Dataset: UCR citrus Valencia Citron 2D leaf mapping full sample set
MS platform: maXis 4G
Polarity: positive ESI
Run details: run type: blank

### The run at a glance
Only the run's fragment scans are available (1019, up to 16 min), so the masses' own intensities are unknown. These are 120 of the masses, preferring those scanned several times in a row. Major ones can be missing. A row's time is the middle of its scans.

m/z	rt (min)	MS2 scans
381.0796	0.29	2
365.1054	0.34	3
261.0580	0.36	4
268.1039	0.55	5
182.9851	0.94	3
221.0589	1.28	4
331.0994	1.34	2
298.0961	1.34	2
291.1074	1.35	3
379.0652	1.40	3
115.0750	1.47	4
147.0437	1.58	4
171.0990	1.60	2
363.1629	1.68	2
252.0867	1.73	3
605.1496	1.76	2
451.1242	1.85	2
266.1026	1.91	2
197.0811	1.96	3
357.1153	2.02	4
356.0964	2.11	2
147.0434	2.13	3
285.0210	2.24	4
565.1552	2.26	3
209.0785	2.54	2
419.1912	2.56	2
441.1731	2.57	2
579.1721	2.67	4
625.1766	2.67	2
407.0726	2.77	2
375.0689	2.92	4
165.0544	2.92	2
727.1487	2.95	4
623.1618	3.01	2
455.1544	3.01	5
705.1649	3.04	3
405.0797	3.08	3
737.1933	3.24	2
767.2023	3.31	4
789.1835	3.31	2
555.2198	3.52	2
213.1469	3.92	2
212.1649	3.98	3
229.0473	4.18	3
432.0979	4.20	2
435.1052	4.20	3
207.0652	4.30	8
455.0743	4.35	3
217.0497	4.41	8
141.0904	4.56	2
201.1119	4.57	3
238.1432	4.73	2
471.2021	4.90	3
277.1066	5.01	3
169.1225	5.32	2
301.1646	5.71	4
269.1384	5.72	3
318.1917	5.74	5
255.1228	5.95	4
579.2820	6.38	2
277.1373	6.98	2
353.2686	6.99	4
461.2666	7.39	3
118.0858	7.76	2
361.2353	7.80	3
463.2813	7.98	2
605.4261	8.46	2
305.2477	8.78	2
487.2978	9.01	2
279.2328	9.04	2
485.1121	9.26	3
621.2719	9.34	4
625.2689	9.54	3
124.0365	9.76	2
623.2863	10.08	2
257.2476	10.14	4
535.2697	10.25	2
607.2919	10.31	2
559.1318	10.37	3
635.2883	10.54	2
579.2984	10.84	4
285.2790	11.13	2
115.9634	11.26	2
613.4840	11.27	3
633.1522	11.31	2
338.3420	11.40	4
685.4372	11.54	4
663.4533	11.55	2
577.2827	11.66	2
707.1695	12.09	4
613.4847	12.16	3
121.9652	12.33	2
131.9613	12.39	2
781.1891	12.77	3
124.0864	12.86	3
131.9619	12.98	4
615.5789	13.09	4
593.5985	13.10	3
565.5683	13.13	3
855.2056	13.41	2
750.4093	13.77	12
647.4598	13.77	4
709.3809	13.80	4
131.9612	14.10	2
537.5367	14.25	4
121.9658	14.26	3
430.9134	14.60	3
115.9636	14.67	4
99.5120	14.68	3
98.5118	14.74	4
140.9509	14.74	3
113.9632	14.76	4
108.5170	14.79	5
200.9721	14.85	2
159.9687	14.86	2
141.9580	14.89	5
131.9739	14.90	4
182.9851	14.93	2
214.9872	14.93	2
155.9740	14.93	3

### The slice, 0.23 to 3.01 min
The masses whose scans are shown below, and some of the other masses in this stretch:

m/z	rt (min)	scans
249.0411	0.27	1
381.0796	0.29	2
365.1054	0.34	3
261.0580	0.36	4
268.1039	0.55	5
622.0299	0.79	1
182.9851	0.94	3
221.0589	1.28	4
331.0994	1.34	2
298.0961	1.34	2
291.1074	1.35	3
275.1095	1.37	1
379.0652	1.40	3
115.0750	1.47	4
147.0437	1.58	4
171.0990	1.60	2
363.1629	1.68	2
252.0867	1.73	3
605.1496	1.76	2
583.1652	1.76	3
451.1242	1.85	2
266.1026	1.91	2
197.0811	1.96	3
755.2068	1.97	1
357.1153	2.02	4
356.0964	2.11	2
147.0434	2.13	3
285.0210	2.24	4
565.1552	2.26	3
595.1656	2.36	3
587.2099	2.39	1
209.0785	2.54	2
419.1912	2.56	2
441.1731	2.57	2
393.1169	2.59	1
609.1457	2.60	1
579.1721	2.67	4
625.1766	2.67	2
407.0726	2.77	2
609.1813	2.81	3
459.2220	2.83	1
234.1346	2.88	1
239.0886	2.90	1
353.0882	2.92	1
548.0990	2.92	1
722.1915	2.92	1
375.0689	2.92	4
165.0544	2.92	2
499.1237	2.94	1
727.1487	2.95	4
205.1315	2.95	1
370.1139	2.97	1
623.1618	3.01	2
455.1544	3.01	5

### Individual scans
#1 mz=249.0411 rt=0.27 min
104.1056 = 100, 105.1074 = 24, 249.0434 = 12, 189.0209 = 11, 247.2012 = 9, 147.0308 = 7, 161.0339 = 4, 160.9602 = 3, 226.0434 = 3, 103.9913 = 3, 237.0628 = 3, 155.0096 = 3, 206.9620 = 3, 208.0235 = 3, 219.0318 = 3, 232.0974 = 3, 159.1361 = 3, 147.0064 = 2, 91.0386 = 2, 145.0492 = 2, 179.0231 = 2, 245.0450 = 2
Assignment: Losses from the precursor: C2H4O2 to 189.0209.

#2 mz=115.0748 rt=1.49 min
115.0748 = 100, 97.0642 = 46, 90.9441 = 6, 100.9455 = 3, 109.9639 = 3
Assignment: Likely formula C6H10O2 ([M+H]+, ion C6H11O2+).
Chance of each structure for C6H10O2 [M+H]+: Caprolactone, O=C1CCCCCO1: 31% | 5-Hexanolide, CC1CCCC(=O)O1: 4% | Hexane-2,5-dione, CC(=O)CCC(C)=O: 4% | Gamma-Caprolactone, CCC1CCC(=O)O1: 3% | not listed: 58%
Peaks: 97.0642: C6H9O+ (loss of H2O) | 115.0748: C6H11O2+ (precursor)

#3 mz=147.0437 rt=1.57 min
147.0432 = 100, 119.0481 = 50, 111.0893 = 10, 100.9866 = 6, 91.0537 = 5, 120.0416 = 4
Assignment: The ion is C9H7O2+.
Peaks: 91.0537: C7H7+ (loss of C2O2) | 119.0481: C8H7O+ (loss of CO) | 147.0432: C9H7O2+ (precursor)

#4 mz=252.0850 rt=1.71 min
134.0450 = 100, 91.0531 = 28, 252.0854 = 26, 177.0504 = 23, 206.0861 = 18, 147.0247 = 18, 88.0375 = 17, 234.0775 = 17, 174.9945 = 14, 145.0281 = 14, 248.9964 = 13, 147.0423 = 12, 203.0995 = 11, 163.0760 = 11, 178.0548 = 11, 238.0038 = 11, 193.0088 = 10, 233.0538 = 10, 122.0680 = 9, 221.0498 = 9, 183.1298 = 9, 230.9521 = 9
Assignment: Tentatively Phenylacetylaspartic acid, O=C(O)CC(NC(=O)Cc1ccccc1)C(=O)O or a related isomer (C12H13NO5, [M+H]+).

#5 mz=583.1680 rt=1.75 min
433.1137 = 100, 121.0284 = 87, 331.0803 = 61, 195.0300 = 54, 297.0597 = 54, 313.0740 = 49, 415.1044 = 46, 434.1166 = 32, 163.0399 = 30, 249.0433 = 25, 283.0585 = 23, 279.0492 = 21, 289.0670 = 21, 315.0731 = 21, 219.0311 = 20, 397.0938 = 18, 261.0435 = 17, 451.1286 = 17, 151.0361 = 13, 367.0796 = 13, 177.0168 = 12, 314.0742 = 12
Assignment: Likely formula C26H30O15 ([M+H]+, ion C26H31O15+).
Peaks: 121.0284: C7H5O2+ | 163.0399: C9H7O3+ | 177.0168: C9H5O4+ | 261.0435: C6H13O11+ | 279.0492: C13H11O7+ | 283.0585: C16H11O5+ | 297.0597: C13H13O8+ | 313.0740: C10H17O11+ | 331.0803: C17H15O7+ | 397.0938: C14H21O13+ | 433.1137: C21H21O10+

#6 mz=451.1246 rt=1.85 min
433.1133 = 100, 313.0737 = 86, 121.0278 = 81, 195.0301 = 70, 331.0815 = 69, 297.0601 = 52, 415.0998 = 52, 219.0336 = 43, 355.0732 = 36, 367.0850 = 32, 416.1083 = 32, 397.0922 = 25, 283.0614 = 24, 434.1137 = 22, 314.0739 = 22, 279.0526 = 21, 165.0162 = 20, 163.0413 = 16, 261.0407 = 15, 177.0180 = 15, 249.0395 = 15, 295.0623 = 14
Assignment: Likely formula C21H22O11 ([M+H]+, ion C21H23O11+).
Chance of each structure for C21H22O11 [M+H]+: 6C-glucosyl-2-hydroxynaringenin, O=C(CC(=O)c1c(O)cc(O)c(C2OC(CO)C(O)C(O)C2O)c1O)c1ccc(O)cc1: 41% | O=C1CC(O)(c2ccc(O)cc2)Oc2c1c(O)cc(O)c2C1OC(CO)C(O)C(O)C1O: 8% | not listed: 51%
Peaks: 121.0278: C7H5O2+ | 177.0180: C9H5O4+ | 249.0395: C12H9O6+ | 261.0407: C13H9O6+ | 283.0614: C16H11O5+ | 297.0601: C13H13O8+ | 313.0737: C10H17O11+ | 331.0815: C17H15O7+ | 397.0922: C21H17O8+ (loss of 3 H2O) | 415.0998: C21H19O9+ (loss of 2 H2O) | 433.1133: C21H21O10+ (loss of H2O)

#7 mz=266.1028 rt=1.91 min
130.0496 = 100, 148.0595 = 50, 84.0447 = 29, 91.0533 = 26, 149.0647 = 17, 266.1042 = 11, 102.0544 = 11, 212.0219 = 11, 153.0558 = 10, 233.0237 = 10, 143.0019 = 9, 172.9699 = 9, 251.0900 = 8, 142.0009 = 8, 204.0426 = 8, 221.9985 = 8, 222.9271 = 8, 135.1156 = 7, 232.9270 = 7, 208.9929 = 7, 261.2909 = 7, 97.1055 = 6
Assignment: Likely formula C13H15NO5 ([M+H]+, ion C13H16NO5+). Class: Carboxylic acids and derivatives.
Chance of each structure for C13H15NO5 [M+H]+: N-Phenylacetylglutamic acid, O=C(O)CCC(NC(=O)Cc1ccccc1)C(=O)O: 39% | not listed: 61%
Peaks: 84.0447: C4H6NO+ | 91.0533: C7H7+ | 102.0544: C4H8NO2+ | 130.0496: C5H8NO3+ | 135.1156: C10H15+ | 148.0595: C5H10NO4+ | 266.1042: C13H16NO5+ (precursor)

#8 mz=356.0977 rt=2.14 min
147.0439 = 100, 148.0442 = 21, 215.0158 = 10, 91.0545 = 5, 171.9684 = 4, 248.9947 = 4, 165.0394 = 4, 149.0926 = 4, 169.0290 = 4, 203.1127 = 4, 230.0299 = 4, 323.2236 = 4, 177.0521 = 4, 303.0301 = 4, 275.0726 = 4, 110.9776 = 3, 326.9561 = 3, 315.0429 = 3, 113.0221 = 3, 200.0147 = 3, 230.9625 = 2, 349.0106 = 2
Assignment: Likely formula C15H14O9 ([M+NH4]+, ion C15H18NO9+). A better scan would help confirm this.
Chance of each structure for C15H14O9 [M+NH4]+: 2-O-acetyl-trans-coutaric acid, CC(=O)OC(C(=O)O)C(OC(=O)C=Cc1ccc(O)cc1)C(=O)O: 8% | O=C(O)CC(C(=O)O)C(OC(=O)C=Cc1ccc(O)cc1)C(=O)O: 8% | O=C(O)CC(CC(=O)O)(OC(=O)C=Cc1ccc(O)cc1)C(=O)O (in silico): 4% | not listed: 80%
Peaks: 91.0545: C7H7+ | 147.0439: C9H7O2+ | 165.0394: C5H9O6+

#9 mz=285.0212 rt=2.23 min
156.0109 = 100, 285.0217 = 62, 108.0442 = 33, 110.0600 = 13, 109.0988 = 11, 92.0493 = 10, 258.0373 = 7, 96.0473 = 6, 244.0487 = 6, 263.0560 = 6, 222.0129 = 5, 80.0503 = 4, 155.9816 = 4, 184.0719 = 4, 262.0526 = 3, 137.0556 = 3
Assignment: [M+H]+ of C10H9ClN4O2S: Sulfachloropyridazine, Nc1ccc(S(=O)(=O)Nc2ccc(Cl)nn2)cc1, or an isomer much like it. Class: Benzene and substituted derivatives.
Chance of each structure for C10H9ClN4O2S [M+H]+: Sulfachloropyridazine, Nc1ccc(S(=O)(=O)Nc2ccc(Cl)nn2)cc1: 33% | Sulfaclozine, Nc1ccc(S(=O)(=O)Nc2cncc(Cl)n2)cc1: 15% | not listed: 52%
Peaks: 92.0493: C6H6N+ | 108.0442: C6H6NO+ | 110.0600: C6H8NO+ | 156.0109: C6H6NO2S+ | 285.0217: C10H10ClN4O2S+ (precursor)

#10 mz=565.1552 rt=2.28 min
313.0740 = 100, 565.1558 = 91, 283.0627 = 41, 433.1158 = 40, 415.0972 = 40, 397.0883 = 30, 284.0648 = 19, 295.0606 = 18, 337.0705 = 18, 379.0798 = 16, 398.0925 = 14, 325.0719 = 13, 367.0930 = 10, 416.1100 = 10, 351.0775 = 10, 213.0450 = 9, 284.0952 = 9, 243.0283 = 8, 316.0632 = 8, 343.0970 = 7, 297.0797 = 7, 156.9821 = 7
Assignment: Likely formula C26H28O14 ([M+H]+, ion C26H29O14+).
Peaks: 243.0283: C13H7O5+ | 295.0606: C17H11O5+ | 297.0797: C10H17O10+ | 313.0740: C10H17O11+ | 325.0719: C18H13O6+ | 337.0705: C19H13O6+ | 351.0775: C9H19O14+ | 367.0930: C24H15O4+ | 397.0883: C21H17O8+ | 565.1558: C26H29O14+ (precursor)

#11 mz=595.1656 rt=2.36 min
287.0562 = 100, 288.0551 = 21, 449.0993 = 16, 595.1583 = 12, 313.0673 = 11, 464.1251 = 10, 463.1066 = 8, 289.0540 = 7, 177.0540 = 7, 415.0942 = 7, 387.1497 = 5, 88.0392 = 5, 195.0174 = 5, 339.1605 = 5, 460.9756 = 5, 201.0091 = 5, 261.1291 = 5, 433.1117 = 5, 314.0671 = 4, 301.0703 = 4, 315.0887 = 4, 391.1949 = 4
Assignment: The ion is C27H31O15+.
Peaks: 177.0540: C10H9O3+ | 287.0562: C15H11O6+ | 289.0540: C11H13O9+ | 301.0703: C16H13O6+ | 313.0673: C17H13O6+ | 315.0887: C10H19O11+ | 339.1605: C21H23O4+ | 433.1117: C21H21O10+ | 463.1066: C18H23O14+ | 595.1583: C27H31O15+ (precursor)

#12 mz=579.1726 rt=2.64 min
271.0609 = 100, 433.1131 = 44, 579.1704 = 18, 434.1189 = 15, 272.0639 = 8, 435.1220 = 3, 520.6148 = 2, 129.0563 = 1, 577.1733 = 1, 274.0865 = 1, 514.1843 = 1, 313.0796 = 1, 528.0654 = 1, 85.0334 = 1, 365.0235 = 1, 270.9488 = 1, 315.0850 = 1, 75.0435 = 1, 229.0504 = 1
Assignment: Tentatively Isorhoifolin, CC1OC(OCC2OC(Oc3cc(O)c4c(=O)cc(-c5ccc(O)cc5)oc4c3)C(O)C(O)C2O)C(O)C(O)C1O or a related isomer (C27H30O14, [M+H]+).
Peaks: 271.0609: C15H11O5+ | 433.1131: C21H21O10+ | 579.1704: C27H31O14+ (precursor)

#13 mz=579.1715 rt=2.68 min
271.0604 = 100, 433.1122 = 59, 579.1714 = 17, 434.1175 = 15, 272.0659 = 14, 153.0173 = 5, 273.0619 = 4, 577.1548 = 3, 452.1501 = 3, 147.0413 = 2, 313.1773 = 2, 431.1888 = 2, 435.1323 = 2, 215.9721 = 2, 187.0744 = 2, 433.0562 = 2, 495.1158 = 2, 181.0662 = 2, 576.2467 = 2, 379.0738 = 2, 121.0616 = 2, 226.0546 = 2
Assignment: Tentatively Isorhoifolin, CC1OC(OCC2OC(Oc3cc(O)c4c(=O)cc(-c5ccc(O)cc5)oc4c3)C(O)C(O)C2O)C(O)C(O)C1O or a related isomer (C27H30O14, [M+H]+).
Peaks: 153.0173: C7H5O4+ | 271.0604: C15H11O5+ | 433.1122: C21H21O10+ | 579.1714: C27H31O14+ (precursor)

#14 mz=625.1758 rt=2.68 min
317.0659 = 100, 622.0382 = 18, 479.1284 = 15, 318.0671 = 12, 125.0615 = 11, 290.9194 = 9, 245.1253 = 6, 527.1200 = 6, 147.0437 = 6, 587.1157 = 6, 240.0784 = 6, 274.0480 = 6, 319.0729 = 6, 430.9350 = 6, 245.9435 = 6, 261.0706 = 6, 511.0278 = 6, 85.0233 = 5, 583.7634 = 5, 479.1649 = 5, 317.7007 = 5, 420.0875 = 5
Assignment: The ion is C28H33O16+. Class: Flavonoids.
Peaks: 147.0437: C9H7O2+ | 317.0659: C16H13O7+ | 479.1284: C26H23O9+ | 479.1649: C27H27O8+ | 527.1200: C26H23O12+

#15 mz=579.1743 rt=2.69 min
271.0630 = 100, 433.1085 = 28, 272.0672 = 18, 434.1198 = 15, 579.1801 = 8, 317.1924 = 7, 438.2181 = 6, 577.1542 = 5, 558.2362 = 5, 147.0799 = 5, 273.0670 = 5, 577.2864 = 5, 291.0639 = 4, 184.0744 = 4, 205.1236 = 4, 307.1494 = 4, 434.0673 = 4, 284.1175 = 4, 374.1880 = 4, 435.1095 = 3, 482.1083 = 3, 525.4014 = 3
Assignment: Tentatively Isorhoifolin, CC1OC(OCC2OC(Oc3cc(O)c4c(=O)cc(-c5ccc(O)cc5)oc4c3)C(O)C(O)C2O)C(O)C(O)C1O or a related isomer (C27H30O14, [M+H]+).
Peaks: 147.0799: C10H11O+ | 271.0630: C8H15O10+ | 291.0639: C18H11O4+ | 433.1085: C21H21O10+

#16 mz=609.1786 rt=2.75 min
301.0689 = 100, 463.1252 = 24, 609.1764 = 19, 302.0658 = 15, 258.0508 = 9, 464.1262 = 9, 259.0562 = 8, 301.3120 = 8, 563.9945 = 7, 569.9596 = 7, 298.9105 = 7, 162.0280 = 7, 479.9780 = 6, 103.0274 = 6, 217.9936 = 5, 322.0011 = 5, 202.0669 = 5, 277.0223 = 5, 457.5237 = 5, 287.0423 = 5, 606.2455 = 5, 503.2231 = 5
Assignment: Tentatively Diosmin, COc1ccc(-c2cc(=O)c3c(O)cc(OC4OC(COC5OC(C)C(O)C(O)C5O)C(O)C(O)C4O)cc3o2)cc1O or a related isomer (C28H32O15, [M+H]+). Class: Flavonoids.
Chance of each structure for C28H32O15 [M+H]+: Diosmin, COc1ccc(-c2cc(=O)c3c(O)cc(OC4OC(COC5OC(C)C(O)C(O)C5O)C(O)C(O)C4O)cc3o2)cc1O: 10% | Cc1ccc(-c2oc3cc(O)cc(O)c3c(=O)c2OC2OC(COC3OC(C)C(O)C(O)C3O)C(O)C(O)C2O)cc1O: 4% | COc1ccc(-c2cc(=O)c3c(O)c(OC4OC(COC5OC(C)C(O)C(O)C5O)C(O)C(O)C4O)c(O)cc3o2)cc1: 4% | not listed: 82%
Peaks: 301.0689: C16H13O6+ | 463.1252: C22H23O11+ | 609.1764: C28H33O15+ (precursor)

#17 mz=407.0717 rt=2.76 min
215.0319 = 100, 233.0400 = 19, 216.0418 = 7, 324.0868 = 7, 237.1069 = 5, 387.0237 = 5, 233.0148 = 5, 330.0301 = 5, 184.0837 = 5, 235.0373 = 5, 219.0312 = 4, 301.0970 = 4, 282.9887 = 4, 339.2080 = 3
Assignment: Tentative composition C17H20KO9+. A better scan would help confirm this.
Peaks: 233.0400: C7H14KO6+

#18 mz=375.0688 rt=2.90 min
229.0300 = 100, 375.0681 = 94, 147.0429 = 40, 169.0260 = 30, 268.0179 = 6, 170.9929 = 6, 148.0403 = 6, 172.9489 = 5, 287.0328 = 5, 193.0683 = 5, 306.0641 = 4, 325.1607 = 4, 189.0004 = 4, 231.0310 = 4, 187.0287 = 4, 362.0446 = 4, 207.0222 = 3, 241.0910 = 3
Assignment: Likely formula C16H16O9 ([M+Na]+, ion C16H16NaO9+).
Chance of each structure for C16H16O9 [M+Na]+: COC(=O)CC(C(=O)O)C(OC(=O)C=Cc1ccc(O)cc1)C(=O)O: 14% | COC(=O)C(CC(=O)O)C(OC(=O)C=Cc1ccc(O)cc1)C(=O)O (in silico): 6% | not listed: 80%
Peaks: 147.0429: C9H7O2+ | 169.0260: C9H6NaO2+ | 229.0300: C7H10NaO7+ | 375.0681: C16H16NaO9+ (precursor)

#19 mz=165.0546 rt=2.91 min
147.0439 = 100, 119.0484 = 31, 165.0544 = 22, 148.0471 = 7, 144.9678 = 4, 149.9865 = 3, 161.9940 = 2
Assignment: The ion is C9H9O3+. Class: Cinnamic acids and derivatives.
Peaks: 119.0484: C8H7O+ (loss of CH2O2) | 147.0439: C9H7O2+ (loss of H2O) | 165.0544: C9H9O3+ (precursor)

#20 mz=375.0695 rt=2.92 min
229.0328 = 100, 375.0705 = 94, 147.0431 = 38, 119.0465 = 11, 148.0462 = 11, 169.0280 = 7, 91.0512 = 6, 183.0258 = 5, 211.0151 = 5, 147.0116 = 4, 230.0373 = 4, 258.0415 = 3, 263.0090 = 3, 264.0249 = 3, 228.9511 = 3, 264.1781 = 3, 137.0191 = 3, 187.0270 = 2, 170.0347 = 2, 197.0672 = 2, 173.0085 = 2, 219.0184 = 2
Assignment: Likely formula C16H16O9 ([M+Na]+, ion C16H16NaO9+).
Chance of each structure for C16H16O9 [M+Na]+: COC(=O)C(CC(=O)O)C(OC(=O)C=Cc1ccc(O)cc1)C(=O)O (in silico): 10% | COC(=O)CC(C(=O)O)C(OC(=O)C=Cc1ccc(O)cc1)C(=O)O: 9% | not listed: 81%
Peaks: 119.0465: C6H8NaO+ | 147.0431: C9H7O2+ | 183.0258: C6H8NaO5+ | 375.0705: C16H16NaO9+ (precursor)

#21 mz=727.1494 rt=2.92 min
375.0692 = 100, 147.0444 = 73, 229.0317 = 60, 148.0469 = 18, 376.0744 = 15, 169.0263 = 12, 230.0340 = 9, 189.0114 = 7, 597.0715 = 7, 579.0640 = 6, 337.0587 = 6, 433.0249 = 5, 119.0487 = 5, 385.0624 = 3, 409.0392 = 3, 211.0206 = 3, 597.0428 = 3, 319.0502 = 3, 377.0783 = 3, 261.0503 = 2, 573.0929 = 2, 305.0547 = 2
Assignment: Comes out with scan 18, and together they fit one molecule, C16H16O9, as [M+Na]+ there and [2M+Na]+ here. So this ion is probably C32H32NaO18+.
Peaks: 119.0487: C8H7O+ | 147.0444: C9H7O2+ | 169.0263: C9H6NaO2+ | 579.0640: C24H19O17+

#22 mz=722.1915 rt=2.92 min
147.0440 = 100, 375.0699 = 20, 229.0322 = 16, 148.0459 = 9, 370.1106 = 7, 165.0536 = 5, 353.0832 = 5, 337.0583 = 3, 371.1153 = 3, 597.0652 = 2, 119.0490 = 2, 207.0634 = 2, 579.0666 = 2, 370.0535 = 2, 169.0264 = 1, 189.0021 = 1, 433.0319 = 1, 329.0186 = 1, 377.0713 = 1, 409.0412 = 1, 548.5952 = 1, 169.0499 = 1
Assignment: Appears at about the same time as scan 18, and together they fit one molecule, C16H16O9, as [M+Na]+ there and [2M+NH4]+ here. So this ion is probably C32H36NO18+.
Peaks: 147.0440: C9H7O2+ | 165.0536: C9H9O3+ | 229.0322: C9H9O7+ | 370.1106: C16H20NO9+ | 375.0699: C18H15O9+

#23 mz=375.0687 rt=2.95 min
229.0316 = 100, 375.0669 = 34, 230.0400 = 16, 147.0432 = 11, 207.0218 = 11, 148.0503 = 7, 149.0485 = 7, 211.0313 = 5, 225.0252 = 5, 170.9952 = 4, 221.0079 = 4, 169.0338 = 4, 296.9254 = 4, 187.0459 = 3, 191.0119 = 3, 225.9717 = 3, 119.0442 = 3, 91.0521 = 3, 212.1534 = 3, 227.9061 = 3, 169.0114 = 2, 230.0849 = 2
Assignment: Likely formula C16H16O9 ([M+Na]+, ion C16H16NaO9+).
Chance of each structure for C16H16O9 [M+Na]+: COC(=O)C(CC(=O)O)C(OC(=O)C=Cc1ccc(O)cc1)C(=O)O (in silico): 10% | COC(=O)CC(C(=O)O)C(OC(=O)C=Cc1ccc(O)cc1)C(=O)O: 9% | not listed: 81%
Peaks: 147.0432: C9H7O2+ | 169.0338: C4H9O7+ | 225.0252: C6H9O9+ | 229.0316: C7H10NaO7+ | 375.0669: C16H16NaO9+ (precursor)

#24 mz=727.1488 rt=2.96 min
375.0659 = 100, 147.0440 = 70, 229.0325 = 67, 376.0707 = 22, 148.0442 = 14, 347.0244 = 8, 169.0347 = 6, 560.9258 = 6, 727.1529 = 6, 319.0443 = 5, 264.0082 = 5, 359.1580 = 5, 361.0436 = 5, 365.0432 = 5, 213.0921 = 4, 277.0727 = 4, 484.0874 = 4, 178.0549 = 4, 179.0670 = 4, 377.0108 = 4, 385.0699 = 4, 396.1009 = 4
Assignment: Appears at about the same time as scan 18, and the two masses fit one molecule, C16H16O9, as [M+Na]+ there and [2M+Na]+ here. The ion is then C32H32NaO18+.
Peaks: 147.0440: C9H7O2+ | 169.0347: C4H9O7+ | 179.0670: C8H12NaO3+ | 213.0921: C14H13O2+ | 319.0443: C15H11O8+ | 347.0244: C12H11O12+ | 359.1580: C22H24NaO3+ | 727.1529: C32H32NaO18+ (precursor)

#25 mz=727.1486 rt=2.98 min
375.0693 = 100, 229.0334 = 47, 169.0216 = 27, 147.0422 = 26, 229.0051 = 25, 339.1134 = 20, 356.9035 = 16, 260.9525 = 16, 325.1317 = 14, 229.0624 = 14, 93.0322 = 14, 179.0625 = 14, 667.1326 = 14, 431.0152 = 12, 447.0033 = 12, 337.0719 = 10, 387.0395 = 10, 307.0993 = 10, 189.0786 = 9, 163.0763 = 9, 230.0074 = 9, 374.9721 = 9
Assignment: Comes out with scan 18, and together they fit one molecule, C16H16O9, as [M+Na]+ there and [2M+Na]+ here. That would make the ion C32H32NaO18+.
Peaks: 147.0422: C7H8NaO2+ | 229.0334: C9H9O7+ | 667.1326: C32H27O16+

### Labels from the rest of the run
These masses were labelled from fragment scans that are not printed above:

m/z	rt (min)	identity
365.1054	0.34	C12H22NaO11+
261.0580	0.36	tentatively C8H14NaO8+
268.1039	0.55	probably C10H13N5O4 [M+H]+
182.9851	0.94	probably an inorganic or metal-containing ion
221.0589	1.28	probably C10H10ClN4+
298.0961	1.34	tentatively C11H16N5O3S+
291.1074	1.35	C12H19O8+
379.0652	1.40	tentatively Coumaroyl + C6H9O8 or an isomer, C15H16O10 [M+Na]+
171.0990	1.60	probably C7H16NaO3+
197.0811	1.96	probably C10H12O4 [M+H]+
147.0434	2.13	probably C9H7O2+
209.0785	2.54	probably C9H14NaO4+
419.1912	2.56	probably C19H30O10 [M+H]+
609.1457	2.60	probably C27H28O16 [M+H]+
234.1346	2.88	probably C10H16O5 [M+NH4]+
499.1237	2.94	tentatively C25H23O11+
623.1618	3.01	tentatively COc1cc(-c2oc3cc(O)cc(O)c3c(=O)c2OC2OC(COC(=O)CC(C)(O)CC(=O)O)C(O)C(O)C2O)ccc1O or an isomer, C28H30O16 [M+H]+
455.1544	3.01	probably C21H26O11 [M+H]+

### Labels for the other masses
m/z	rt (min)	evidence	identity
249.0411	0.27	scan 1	unknown
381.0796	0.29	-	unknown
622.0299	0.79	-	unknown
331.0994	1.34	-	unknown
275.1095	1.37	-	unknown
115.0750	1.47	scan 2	probably C6H10O2 [M+H]+
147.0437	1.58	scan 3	C9H7O2+
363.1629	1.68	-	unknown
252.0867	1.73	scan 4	tentatively Phenylacetylaspartic acid or an isomer, C12H13NO5 [M+H]+
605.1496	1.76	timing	probably [M+Na]+ of the molecule that gives 583.1652 (C26H30O15)
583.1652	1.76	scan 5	probably C26H30O15 [M+H]+
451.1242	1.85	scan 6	probably C21H22O11 [M+H]+
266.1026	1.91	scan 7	probably C13H15NO5 [M+H]+
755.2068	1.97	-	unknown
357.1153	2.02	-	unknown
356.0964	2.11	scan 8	probably C15H14O9 [M+NH4]+
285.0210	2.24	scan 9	Sulfachloropyridazine or an isomer, C10H9ClN4O2S [M+H]+, often an added standard
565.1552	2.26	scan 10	probably C26H28O14 [M+H]+
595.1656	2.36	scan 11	C27H31O15+
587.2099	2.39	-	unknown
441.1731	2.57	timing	probably [M+Na]+ of the molecule that gives 419.1912 (C19H30O10)
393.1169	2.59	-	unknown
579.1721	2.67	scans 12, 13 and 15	tentatively Isorhoifolin or an isomer, C27H30O14 [M+H]+
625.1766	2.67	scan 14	C28H33O16+
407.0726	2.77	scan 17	tentatively C17H20KO9+
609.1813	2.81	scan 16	tentatively Diosmin or an isomer, C28H32O15 [M+H]+
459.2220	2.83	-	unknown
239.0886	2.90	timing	probably [M+Na]+ of the molecule that gives 234.1346 (C10H16O5)
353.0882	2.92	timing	probably [M+H]+ of the molecule that gives 375.0689 (C16H16O9)
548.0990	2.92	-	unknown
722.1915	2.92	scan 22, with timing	probably [2M+NH4]+ of the molecule that gives 375.0689 (C16H16O9)
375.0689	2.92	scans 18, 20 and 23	probably C16H16O9 [M+Na]+
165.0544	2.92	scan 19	C9H9O3+
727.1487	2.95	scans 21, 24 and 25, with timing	probably [2M+Na]+ of the molecule that gives 375.0689 (C16H16O9)
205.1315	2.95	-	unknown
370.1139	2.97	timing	probably [M+NH4]+ of the molecule that gives 375.0689 (C16H16O9)

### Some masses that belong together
- At 1.76 min, 2 masses probably come from one molecule, C26H30O15: 583.1652 [M+H]+ and 605.1496 [M+Na]+.
- At 2.56 min, 2 masses probably come from one molecule, C19H30O10: 419.1912 [M+H]+ and 441.1731 [M+Na]+.
- At 2.88 min, 2 masses probably come from one molecule, C10H16O5: 234.1346 [M+NH4]+ and 239.0886 [M+Na]+.
- At 2.92 min, 5 masses probably come from one molecule, C16H16O9: 375.0689 [M+Na]+, 353.0882 [M+H]+, 370.1139 [M+NH4]+, 727.1487 [2M+Na]+ and 722.1915 [2M+NH4]+.